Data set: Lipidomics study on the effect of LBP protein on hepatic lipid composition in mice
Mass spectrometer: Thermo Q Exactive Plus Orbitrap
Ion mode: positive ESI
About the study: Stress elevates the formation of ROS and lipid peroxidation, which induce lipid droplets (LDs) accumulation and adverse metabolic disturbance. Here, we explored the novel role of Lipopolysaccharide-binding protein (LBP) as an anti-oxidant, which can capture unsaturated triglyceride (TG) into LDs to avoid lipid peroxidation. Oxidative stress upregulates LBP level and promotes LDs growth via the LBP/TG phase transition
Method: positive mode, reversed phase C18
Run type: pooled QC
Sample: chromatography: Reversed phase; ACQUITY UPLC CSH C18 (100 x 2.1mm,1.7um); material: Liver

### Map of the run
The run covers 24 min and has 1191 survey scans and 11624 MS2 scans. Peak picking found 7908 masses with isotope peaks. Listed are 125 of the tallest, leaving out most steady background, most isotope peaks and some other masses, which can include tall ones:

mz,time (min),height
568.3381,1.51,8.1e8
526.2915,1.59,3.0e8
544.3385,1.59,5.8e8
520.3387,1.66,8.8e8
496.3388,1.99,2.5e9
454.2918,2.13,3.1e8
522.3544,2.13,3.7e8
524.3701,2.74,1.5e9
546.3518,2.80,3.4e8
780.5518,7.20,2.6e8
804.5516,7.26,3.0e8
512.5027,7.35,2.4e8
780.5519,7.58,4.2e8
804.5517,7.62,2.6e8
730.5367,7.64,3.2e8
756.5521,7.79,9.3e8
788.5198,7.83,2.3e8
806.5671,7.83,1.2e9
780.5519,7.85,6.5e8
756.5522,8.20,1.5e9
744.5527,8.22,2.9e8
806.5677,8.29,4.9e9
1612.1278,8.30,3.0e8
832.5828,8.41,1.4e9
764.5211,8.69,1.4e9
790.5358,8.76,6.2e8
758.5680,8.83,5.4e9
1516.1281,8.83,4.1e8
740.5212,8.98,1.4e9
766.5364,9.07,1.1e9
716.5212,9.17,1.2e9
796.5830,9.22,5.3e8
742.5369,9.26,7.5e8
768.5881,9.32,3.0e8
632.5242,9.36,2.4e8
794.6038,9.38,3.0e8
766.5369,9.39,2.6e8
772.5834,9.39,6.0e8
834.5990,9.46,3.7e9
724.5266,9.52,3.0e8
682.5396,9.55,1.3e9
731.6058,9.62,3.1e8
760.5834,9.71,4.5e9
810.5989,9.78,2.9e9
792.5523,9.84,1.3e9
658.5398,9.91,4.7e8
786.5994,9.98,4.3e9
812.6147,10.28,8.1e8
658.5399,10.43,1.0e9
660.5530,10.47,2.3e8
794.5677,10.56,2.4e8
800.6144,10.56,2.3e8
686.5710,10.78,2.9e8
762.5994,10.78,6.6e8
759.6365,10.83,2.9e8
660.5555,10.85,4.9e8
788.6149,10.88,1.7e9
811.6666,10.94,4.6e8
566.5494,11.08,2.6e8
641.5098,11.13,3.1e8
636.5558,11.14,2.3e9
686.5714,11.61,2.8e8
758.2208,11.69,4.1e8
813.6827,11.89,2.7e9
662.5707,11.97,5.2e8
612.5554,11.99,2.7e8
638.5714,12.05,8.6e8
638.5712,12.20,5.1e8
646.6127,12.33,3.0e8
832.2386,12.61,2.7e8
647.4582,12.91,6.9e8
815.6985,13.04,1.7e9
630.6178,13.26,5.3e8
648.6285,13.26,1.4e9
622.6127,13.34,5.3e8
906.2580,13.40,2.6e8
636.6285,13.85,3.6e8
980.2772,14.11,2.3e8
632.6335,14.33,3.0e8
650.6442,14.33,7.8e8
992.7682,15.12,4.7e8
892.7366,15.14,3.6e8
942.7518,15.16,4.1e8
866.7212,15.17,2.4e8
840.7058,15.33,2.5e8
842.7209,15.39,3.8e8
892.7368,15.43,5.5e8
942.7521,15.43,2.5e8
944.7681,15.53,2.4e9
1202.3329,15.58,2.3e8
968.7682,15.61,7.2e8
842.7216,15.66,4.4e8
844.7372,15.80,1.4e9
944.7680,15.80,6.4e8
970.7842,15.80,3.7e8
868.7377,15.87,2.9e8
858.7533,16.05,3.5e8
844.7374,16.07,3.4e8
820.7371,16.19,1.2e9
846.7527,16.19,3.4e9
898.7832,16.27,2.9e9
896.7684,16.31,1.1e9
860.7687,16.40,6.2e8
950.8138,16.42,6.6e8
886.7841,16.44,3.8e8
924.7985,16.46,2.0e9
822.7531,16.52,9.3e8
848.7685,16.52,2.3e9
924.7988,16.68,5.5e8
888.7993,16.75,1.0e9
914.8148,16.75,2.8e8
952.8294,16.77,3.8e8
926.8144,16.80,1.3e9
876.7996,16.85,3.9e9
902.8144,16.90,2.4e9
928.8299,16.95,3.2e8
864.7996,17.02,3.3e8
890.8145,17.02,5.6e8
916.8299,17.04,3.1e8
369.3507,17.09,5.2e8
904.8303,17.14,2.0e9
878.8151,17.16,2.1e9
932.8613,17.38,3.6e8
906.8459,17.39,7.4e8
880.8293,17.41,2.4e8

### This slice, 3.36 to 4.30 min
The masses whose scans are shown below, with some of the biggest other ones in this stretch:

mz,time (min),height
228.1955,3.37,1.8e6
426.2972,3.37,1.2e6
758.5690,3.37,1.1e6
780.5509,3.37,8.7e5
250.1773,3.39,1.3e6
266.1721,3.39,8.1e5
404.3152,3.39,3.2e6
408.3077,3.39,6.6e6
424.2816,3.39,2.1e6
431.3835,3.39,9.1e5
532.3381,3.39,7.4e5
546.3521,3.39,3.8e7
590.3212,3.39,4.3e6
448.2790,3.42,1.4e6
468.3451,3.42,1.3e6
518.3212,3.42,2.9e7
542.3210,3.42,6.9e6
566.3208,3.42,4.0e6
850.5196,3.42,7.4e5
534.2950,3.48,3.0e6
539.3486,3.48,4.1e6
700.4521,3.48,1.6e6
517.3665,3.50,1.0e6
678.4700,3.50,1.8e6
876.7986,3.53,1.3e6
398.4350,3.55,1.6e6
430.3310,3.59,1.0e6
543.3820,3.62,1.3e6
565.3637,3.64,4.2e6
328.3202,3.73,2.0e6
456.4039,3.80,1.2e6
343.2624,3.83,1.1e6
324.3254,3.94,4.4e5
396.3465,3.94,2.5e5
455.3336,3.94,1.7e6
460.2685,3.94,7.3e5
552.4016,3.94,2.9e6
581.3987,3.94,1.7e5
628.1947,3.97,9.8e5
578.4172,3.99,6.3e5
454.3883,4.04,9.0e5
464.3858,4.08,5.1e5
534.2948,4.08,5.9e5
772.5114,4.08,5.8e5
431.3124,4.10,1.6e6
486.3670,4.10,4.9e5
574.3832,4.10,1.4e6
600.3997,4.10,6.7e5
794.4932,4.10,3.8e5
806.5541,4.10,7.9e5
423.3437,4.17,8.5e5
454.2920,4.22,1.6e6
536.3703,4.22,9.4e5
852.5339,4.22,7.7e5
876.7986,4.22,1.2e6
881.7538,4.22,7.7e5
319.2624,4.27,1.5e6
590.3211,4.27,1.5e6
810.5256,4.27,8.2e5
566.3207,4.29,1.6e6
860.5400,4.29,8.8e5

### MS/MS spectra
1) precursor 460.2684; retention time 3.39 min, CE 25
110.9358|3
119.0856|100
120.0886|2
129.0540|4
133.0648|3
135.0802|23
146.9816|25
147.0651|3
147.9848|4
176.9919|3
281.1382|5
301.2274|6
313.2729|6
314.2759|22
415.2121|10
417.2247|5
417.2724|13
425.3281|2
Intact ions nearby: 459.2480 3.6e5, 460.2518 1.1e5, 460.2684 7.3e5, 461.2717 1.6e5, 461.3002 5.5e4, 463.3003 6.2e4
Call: Neutral losses: C2H7N to 415.2121. Small ions: 119.0856 C9H11+.

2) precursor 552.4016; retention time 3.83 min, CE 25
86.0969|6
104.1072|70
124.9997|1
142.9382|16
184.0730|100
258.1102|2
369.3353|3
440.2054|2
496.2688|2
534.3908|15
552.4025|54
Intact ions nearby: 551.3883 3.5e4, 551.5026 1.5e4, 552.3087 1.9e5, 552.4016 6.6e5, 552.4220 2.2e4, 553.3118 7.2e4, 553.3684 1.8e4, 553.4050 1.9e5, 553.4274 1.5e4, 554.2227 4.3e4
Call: Fragments are those of a lysophosphatidylcholine. Mass fits LPC 20:0, C28H58NO7P, as [M+H]+. Branching and the place of the chain on the backbone are not determined.
Assigned peaks: m/z 552.4025 precursor | m/z 534.3908 C28H57NO6P+ (H2O lost) | m/z 184.0730 C5H15NO4P+ | m/z 104.1072 C5H14NO+ | m/z 86.0969 C5H12N+

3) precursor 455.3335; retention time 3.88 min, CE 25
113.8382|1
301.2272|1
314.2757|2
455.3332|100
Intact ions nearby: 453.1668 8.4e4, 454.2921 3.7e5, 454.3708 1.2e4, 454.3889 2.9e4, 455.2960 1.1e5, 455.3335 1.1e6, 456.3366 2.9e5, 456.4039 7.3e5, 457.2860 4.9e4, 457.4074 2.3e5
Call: Best ion formula, uncertain: C24H48NaO6+. Another ion of the same compound would help confirm this.

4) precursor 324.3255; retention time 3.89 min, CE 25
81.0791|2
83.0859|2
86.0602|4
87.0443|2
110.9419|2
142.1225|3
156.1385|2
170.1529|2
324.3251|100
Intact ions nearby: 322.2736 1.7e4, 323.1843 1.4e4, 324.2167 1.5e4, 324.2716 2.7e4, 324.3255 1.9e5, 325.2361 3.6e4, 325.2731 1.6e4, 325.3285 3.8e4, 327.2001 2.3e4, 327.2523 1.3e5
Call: The ion is C21H42NO+.
Candidates for C21H41NO [M+H]+, with the chance of each: N-propyloctadec-9-enamide, CCCCCCCCC=CCCCCCCCC(=O)NCCC, p=0.16 | other, p=0.84
Assigned peaks: m/z 324.3251 precursor | m/z 156.1385 C9H18NO+ | m/z 142.1225 C8H16NO+ | m/z 86.0602 C4H8NO+ | m/z 83.0859 C6H11+

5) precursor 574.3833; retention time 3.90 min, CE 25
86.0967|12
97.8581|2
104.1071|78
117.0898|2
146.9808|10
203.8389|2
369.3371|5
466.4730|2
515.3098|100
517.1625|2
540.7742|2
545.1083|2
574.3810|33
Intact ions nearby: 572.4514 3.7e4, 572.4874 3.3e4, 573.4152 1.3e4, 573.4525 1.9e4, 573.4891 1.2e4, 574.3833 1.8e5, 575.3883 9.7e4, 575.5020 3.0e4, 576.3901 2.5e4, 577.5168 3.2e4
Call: Likely formula C28H58NO7P ([M+Na]+, ion C28H58NNaO7P+). Likely class: Glycerophospholipids.
Assigned peaks: m/z 574.3810 precursor | m/z 515.3098 C25H49NaO7P+ (C3H9N lost) | m/z 369.3371 C23H45O3+ | m/z 104.1071 C5H14NO+ | m/z 86.0967 C5H12N+

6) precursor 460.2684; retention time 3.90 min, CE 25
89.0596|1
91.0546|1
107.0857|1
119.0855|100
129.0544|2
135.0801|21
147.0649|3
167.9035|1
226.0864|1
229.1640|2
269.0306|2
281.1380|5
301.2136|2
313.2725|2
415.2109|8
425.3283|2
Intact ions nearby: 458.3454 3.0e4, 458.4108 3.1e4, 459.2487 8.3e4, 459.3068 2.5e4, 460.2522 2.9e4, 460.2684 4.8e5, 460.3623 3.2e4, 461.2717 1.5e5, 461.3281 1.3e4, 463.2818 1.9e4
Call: Tentative formulas, best first: C26H38NO6+ 0.89. If C26H38NO6+: fragments: 415.2109 C24H31O6+, 281.1380 C15H21O5+, 135.0801 C9H11O+, 119.0855 C9H11+.

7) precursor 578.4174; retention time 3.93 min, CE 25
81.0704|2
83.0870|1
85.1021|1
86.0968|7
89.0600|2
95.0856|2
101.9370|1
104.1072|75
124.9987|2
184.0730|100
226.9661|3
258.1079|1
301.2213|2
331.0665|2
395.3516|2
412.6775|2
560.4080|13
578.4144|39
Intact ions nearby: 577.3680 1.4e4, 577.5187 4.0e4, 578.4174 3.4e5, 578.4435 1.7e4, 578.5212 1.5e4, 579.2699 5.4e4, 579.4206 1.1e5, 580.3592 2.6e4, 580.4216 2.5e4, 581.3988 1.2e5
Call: Level 3: LPC 22:1 | C30H60NO7P | [M+H]+. Double-bond position and branching are not determined.
Assigned peaks: m/z 578.4144 precursor | m/z 560.4080 C30H59NO6P+ (H2O lost) | m/z 184.0730 C5H15NO4P+ | m/z 104.1072 C5H14NO+ | m/z 86.0968 C5H12N+

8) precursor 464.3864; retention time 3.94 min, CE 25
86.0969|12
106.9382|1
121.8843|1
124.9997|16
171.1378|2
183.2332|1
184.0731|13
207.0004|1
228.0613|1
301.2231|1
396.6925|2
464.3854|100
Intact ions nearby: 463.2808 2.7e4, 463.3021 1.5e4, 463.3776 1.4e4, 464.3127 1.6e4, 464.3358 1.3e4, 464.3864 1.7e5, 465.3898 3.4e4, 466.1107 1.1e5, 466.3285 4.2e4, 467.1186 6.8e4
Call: The ion is C25H55NO4P+.
Assigned peaks: m/z 464.3854 precursor | m/z 184.0731 C5H15NO4P+ | m/z 124.9997 C2H6O4P+ | m/z 86.0969 C5H12N+

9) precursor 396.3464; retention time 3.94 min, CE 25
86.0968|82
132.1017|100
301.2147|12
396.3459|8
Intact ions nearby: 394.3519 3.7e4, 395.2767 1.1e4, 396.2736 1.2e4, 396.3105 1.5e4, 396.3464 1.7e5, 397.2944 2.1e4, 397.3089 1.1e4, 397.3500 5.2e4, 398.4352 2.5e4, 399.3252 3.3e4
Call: Probably FA 18:1 amide of leucine, C24H45NO3, as [M+H]+.
Assigned peaks: m/z 396.3459 precursor | m/z 132.1017 C6H14NO2+ | m/z 86.0968 C5H12N+

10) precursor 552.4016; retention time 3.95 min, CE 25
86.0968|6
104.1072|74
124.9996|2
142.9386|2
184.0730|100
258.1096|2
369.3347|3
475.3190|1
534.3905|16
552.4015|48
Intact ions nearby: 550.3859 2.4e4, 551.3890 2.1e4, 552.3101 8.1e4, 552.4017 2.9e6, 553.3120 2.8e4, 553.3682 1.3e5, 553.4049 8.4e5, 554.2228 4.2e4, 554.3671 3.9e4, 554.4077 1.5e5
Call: LPC 20:0, C28H58NO7P, [M+H]+; lysophosphatidylcholine by its class-specific fragments. Branching and the place of the chain on the backbone are not determined.
Assigned peaks: m/z 552.4015 precursor | m/z 184.0730 C5H15NO4P+ | m/z 104.1072 C5H14NO+ | m/z 86.0968 C5H12N+

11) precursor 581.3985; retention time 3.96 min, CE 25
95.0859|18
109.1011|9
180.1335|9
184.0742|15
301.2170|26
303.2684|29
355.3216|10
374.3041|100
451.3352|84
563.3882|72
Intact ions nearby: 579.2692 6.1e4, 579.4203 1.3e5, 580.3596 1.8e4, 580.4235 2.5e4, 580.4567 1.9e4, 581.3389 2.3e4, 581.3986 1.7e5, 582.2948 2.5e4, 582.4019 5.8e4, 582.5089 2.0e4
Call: Small ions: 109.1011 C8H13+, 95.0859 C7H11+.

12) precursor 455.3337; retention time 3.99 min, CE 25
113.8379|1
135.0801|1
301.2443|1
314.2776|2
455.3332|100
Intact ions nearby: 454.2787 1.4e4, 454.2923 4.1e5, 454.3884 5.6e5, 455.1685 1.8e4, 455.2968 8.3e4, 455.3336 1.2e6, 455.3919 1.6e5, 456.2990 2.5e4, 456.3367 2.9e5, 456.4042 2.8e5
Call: Best ion formula, uncertain: C24H48NaO6+. Another ion of the same compound would help confirm this.

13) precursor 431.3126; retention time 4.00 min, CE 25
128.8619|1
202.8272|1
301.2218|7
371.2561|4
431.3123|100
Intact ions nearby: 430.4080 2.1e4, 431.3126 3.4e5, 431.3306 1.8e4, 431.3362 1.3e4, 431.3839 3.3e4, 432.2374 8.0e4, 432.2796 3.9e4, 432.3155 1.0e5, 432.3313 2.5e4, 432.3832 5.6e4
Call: Best ion formula, uncertain: C25H44NaO4+. Another ion of the same compound would help confirm this.

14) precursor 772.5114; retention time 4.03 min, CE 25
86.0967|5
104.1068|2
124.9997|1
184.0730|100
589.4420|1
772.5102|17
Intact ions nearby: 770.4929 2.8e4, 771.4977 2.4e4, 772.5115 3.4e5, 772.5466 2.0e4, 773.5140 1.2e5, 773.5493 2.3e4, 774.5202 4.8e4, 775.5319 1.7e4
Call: Best ion formula, uncertain: C41H75NO10P+. Likely class: Glycerophospholipids.
Assigned peaks: m/z 772.5102 precursor | m/z 184.0730 C5H15NO4P+ | m/z 86.0967 C5H12N+

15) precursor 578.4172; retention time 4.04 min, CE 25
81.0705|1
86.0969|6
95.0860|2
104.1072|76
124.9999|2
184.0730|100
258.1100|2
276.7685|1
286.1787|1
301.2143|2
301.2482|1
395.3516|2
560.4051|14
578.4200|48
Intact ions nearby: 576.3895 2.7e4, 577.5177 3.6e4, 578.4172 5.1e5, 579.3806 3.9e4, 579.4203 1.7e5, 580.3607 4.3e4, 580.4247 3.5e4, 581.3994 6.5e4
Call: Lipid: LPC 22:1 (C30H60NO7P, [M+H]+). Double-bond position and branching are not determined.
Assigned peaks: m/z 578.4200 precursor | m/z 184.0730 C5H15NO4P+ | m/z 104.1072 C5H14NO+ | m/z 86.0969 C5H12N+

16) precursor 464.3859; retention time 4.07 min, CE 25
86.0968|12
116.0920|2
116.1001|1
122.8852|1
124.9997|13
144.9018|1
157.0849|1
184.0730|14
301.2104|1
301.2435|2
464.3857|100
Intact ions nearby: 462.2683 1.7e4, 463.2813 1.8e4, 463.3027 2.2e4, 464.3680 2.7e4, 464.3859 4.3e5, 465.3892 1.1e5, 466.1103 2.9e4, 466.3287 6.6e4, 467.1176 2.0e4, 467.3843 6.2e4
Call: The ion is C25H55NO4P+.
Assigned peaks: m/z 464.3857 precursor | m/z 184.0730 C5H15NO4P+ | m/z 124.9997 C2H6O4P+ | m/z 86.0968 C5H12N+

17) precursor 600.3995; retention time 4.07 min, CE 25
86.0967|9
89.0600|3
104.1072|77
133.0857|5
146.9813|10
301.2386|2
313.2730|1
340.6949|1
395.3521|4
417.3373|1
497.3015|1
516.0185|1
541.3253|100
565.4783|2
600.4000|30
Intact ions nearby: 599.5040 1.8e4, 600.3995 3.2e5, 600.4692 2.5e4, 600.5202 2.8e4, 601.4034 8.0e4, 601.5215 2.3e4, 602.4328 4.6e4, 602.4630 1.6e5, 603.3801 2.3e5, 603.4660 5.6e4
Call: Likely formula C30H60NO7P ([M+Na]+, ion C30H60NNaO7P+). Likely class: Glycerophospholipids.
Assigned peaks: m/z 600.4000 precursor | m/z 541.3253 C27H51NaO7P+ (C3H9N lost) | m/z 146.9813 C2H5NaO4P+ | m/z 104.1072 C5H14NO+ | m/z 86.0967 C5H12N+

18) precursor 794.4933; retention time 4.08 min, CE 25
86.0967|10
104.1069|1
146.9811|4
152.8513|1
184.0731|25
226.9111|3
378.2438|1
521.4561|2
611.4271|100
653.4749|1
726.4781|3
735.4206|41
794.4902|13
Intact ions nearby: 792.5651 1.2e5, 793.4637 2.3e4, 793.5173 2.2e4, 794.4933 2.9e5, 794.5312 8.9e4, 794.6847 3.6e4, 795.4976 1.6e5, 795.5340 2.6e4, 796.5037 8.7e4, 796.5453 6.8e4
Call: Neutral losses: C3H9N to 735.4206. Small ions: 86.0967 C5H12N+.

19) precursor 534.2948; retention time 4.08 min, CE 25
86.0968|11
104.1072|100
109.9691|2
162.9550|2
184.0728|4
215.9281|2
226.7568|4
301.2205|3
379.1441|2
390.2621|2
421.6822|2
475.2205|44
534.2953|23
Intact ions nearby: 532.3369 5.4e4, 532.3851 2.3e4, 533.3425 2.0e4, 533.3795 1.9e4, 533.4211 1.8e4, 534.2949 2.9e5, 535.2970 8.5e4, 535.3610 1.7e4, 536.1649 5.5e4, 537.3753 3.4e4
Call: Probably LPC 16:0, C24H50NO7P, as [M+K]+.
Assigned peaks: m/z 534.2953 precursor | m/z 104.1072 C5H14NO+ | m/z 86.0968 C5H12N+

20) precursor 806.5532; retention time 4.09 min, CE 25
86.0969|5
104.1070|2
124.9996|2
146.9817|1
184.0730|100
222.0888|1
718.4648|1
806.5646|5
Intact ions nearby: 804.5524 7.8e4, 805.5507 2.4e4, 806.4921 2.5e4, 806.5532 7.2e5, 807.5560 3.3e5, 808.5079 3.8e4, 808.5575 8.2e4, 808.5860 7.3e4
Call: The ion is C42H81NO11P+. Likely class: Glycerophospholipids.
Assigned peaks: m/z 806.5646 precursor | m/z 184.0730 C5H15NO4P+ | m/z 86.0969 C5H12N+

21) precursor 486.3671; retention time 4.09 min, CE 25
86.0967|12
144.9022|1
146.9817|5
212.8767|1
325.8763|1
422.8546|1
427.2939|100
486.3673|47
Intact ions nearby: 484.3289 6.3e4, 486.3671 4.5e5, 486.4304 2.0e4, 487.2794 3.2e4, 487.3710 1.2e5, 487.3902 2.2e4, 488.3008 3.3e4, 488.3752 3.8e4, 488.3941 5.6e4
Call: The ion is C25H54NNaO4P+. Another ion of the same compound would help confirm this.
Assigned peaks: m/z 486.3673 precursor | m/z 427.2939 C22H45NaO4P+ (C3H9N lost) | m/z 146.9817 C2H5NaO4P+ | m/z 86.0967 C5H12N+

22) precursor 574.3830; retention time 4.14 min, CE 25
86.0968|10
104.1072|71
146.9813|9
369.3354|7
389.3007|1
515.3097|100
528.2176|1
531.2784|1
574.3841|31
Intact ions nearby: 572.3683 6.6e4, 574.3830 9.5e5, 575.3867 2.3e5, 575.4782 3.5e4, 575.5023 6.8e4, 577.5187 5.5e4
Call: Likely formula C28H58NO7P ([M+Na]+, ion C28H58NNaO7P+). Likely class: Glycerophospholipids.
Assigned peaks: m/z 574.3841 precursor | m/z 515.3097 C25H49NaO7P+ (C3H9N lost) | m/z 146.9813 C2H5NaO4P+ | m/z 104.1072 C5H14NO+ | m/z 86.0968 C5H12N+

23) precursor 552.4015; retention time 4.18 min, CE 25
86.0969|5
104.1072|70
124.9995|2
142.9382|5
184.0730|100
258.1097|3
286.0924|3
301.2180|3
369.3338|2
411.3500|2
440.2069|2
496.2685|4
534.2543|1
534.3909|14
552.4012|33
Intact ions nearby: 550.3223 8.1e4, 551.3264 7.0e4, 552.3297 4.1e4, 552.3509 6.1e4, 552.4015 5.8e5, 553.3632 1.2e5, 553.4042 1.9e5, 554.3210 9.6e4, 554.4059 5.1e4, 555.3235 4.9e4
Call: [M+H]+ of LPC 20:0, C28H58NO7P (rule-based lipid annotation). Branching and the place of the chain on the backbone are not determined.
Assigned peaks: m/z 552.4012 precursor | m/z 534.3909 C28H57NO6P+ (H2O lost) | m/z 184.0730 C5H15NO4P+ | m/z 104.1072 C5H14NO+ | m/z 86.0969 C5H12N+

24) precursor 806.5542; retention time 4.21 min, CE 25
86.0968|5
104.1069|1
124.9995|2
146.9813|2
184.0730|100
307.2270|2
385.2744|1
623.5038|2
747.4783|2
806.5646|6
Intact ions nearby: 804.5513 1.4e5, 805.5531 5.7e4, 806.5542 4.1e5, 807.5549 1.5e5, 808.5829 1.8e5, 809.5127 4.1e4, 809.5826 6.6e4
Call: The ion is C42H81NO11P+. Likely class: Glycerophospholipids.
Assigned peaks: m/z 806.5646 precursor | m/z 184.0730 C5H15NO4P+ | m/z 86.0968 C5H12N+

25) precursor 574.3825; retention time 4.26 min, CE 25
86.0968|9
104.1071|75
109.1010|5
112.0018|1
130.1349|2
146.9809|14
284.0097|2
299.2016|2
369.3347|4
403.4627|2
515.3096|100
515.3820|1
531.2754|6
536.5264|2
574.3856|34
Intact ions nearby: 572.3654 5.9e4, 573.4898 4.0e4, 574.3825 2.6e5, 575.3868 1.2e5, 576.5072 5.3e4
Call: Likely formula C28H58NO7P ([M+Na]+, ion C28H58NNaO7P+). Likely class: Glycerophospholipids.
Assigned peaks: m/z 574.3856 precursor | m/z 515.3096 C25H49NaO7P+ (C3H9N lost) | m/z 109.1010 C8H13+ | m/z 104.1071 C5H14NO+ | m/z 86.0968 C5H12N+

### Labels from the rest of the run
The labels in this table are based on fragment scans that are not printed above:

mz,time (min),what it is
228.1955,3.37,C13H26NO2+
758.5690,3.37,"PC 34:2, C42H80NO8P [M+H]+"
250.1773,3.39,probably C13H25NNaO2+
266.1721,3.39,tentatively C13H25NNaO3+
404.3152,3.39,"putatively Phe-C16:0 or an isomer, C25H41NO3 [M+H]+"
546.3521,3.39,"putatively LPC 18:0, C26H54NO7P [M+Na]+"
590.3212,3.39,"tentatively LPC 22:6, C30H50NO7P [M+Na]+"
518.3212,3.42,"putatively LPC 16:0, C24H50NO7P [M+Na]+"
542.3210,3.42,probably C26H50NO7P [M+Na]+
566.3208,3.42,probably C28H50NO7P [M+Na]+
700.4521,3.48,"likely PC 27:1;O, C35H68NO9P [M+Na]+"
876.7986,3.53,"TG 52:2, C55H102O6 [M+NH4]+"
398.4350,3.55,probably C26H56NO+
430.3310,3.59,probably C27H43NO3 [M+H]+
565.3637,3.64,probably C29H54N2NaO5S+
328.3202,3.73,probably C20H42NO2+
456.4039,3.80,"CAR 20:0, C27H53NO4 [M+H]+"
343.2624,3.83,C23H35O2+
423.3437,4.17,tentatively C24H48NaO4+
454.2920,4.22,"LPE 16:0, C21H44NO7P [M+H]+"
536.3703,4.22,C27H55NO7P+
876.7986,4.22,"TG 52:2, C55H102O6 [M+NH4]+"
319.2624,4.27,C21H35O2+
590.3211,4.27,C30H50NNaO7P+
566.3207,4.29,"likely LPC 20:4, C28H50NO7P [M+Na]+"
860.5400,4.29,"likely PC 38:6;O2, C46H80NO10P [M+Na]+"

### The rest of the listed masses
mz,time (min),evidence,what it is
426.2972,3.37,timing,probably [M+Na]+ of the molecule that gives 404.3152 (putatively Phe-C16:0 or an isomer)
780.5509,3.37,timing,probably [M+Na]+ of the molecule that gives 758.5690 (PC 34:2)
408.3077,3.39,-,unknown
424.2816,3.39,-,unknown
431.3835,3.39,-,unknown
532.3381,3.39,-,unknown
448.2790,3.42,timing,probably [M+2Na-H]+ of the molecule that gives 404.3152 (putatively Phe-C16:0 or an isomer)
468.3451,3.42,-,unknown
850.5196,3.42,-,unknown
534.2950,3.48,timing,probably [M+K]+ of the molecule that gives 518.3212 (putatively LPC 16:0)
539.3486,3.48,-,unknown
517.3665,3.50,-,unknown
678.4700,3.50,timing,probably [M+H]+ of the molecule that gives 700.4521 (likely PC 27:1;O)
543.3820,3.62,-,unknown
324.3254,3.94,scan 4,C21H42NO+
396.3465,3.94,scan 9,"likely FA 18:1 amide of leucine, C24H45NO3 [M+H]+"
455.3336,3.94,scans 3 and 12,tentatively C24H48NaO6+
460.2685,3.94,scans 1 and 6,unknown
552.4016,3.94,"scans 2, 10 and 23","LPC 20:0, C28H58NO7P [M+H]+"
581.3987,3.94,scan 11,unknown
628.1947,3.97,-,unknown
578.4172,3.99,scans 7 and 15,"LPC 22:1, C30H60NO7P [M+H]+"
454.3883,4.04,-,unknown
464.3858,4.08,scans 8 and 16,C25H55NO4P+
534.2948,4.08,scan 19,"likely LPC 16:0, C24H50NO7P [M+K]+"
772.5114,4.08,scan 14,tentatively C41H75NO10P+
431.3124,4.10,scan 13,tentatively C25H44NaO4+
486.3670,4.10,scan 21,probably C25H54NNaO4P+
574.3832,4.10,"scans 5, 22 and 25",probably C28H58NO7P [M+Na]+
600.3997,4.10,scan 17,probably C30H60NO7P [M+Na]+
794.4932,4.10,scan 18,unknown
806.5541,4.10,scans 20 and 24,C42H81NO11P+
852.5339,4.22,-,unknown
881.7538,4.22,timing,probably [M+Na]+ of the molecule that gives 876.7986 (TG 52:2)
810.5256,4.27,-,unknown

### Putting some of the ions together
- At 3.37 min, 2 masses probably come from one molecule, PC 34:2 (C42H80NO8P): 758.5690 [M+H]+ and 780.5509 [M+Na]+.
- At 3.39 min, 3 masses probably come from one molecule, putatively Phe-C16:0 or an isomer (C25H41NO3): 404.3152 [M+H]+, 426.2972 [M+Na]+ and 448.2790 [M+2Na-H]+.
- At 3.42 min, 2 masses probably come from one molecule, putatively LPC 16:0 (C24H50NO7P): 518.3212 [M+Na]+ and 534.2950 [M+K]+.
- At 3.48 min, 2 masses probably come from one molecule, likely PC 27:1;O (C35H68NO9P): 700.4521 [M+Na]+ and 678.4700 [M+H]+.
- At 4.22 min, 2 masses probably come from one molecule, TG 52:2 (C55H102O6): 876.7986 [M+NH4]+ and 881.7538 [M+Na]+.